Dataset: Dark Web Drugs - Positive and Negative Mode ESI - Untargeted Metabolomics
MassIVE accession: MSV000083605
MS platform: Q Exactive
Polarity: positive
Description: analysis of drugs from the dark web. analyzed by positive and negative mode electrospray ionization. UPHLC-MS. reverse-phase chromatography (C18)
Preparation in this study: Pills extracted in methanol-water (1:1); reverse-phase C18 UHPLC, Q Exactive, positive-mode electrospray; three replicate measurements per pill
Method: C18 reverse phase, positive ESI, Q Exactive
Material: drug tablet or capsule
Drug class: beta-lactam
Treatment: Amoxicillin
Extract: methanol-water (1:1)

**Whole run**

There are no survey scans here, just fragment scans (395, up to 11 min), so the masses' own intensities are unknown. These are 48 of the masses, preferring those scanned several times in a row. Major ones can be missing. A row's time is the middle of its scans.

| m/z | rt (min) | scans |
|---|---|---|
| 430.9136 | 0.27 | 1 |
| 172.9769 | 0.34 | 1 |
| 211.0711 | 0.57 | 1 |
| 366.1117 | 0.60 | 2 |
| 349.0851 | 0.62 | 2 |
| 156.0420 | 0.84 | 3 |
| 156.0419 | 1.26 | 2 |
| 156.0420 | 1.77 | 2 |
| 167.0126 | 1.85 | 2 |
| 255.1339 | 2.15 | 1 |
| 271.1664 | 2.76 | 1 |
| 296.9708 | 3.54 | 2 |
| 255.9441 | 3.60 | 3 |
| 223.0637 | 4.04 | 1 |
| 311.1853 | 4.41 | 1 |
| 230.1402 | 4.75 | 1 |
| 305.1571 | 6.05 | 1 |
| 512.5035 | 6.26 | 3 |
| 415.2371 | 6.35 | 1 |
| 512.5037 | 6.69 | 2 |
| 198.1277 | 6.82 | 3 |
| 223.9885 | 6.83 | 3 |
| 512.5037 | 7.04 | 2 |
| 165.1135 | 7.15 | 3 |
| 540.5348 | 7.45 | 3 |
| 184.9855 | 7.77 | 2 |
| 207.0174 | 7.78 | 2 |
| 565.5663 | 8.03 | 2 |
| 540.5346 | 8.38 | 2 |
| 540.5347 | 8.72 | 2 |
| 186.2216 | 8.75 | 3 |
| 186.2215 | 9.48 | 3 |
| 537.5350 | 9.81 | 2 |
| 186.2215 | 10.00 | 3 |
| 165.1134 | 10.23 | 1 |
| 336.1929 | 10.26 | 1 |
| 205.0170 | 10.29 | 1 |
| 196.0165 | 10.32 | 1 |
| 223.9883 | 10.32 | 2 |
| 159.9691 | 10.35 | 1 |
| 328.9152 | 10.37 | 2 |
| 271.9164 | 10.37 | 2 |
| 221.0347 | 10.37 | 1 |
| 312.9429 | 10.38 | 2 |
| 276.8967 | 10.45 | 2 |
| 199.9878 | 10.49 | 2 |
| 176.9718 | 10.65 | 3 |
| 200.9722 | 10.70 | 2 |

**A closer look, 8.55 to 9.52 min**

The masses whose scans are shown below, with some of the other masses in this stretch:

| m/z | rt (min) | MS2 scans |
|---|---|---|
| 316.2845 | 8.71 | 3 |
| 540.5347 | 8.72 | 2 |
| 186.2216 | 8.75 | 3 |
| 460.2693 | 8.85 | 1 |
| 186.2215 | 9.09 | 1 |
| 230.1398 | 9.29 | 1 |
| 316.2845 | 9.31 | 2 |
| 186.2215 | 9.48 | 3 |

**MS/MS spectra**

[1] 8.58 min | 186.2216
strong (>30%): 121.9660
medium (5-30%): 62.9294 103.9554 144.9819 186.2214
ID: Tentative composition C12H28N+. Some main peaks are unassigned, so the spectrum may be mixed.

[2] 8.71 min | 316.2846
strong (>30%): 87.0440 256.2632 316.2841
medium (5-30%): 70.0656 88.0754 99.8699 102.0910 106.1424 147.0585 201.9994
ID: Neutral losses: C2H4O2 to 256.2632. Assigned ions: 256.2632 C16H34NO+, 87.0440 C4H7O2+. [M+H]+ of C18H37NO3; a weak lead is 2-[dodecyl(2-hydroxyethyl)amino]ethyl acetate, CCCCCCCCCCCCN(CCO)CCOC(C)=O or something close to it. (p = 0.51).
Possible structures for C18H37NO3 [M+H]+ (probability): 2-[dodecyl(2-hydroxyethyl)amino]ethyl acetate, CCCCCCCCCCCCN(CCO)CCOC(C)=O: 0.34 | other: 0.66

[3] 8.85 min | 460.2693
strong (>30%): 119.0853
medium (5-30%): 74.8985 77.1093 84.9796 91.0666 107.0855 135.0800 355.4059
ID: Candidate ion formulas, none certain: C26H38NO6+, score 0.48.

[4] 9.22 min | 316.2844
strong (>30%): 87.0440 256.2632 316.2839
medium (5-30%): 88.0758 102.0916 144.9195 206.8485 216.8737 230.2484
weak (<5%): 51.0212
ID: Neutral losses: C2H4O2 to 256.2632. Fragment formulas: 256.2632 C16H34NO+, 87.0440 C4H7O2+. [M+H]+ of C18H37NO3; a weak lead is 2-[dodecyl(2-hydroxyethyl)amino]ethyl acetate, CCCCCCCCCCCCN(CCO)CCOC(C)=O or something close to it. (p = 0.51).
Possible structures for C18H37NO3 [M+H]+ (probability): 2-[dodecyl(2-hydroxyethyl)amino]ethyl acetate, CCCCCCCCCCCCN(CCO)CCOC(C)=O: 0.35 | other: 0.65

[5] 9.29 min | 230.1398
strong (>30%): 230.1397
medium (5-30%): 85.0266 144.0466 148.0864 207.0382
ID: Tentative composition C12H16N5+. A better scan would help confirm this.

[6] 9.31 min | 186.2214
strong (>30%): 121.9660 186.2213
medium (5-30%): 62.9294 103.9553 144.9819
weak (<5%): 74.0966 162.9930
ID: Tentative composition C12H28N+. Some main peaks are unassigned, so the spectrum may be mixed.

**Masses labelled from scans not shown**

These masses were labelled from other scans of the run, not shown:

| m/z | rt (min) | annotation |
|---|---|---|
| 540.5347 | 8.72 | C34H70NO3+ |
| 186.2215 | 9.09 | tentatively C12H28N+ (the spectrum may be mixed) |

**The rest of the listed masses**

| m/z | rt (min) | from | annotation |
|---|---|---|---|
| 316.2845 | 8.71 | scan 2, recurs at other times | tentatively 2-[dodecyl(2-hydroxyethyl)amino]ethyl acetate or an isomer, C18H37NO3 [M+H]+, usually a lab contaminant (perhaps background, or a peak's tail) |
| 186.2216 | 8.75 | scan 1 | tentatively C12H28N+ (the spectrum may be mixed) |
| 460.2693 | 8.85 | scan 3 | unknown |
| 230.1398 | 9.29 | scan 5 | tentatively C12H16N5+ |
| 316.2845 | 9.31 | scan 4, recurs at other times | tentatively 2-[dodecyl(2-hydroxyethyl)amino]ethyl acetate or an isomer, C18H37NO3 [M+H]+, usually a lab contaminant (perhaps background, or a peak's tail) |
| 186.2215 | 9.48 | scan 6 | tentatively C12H28N+ (the spectrum may be mixed) |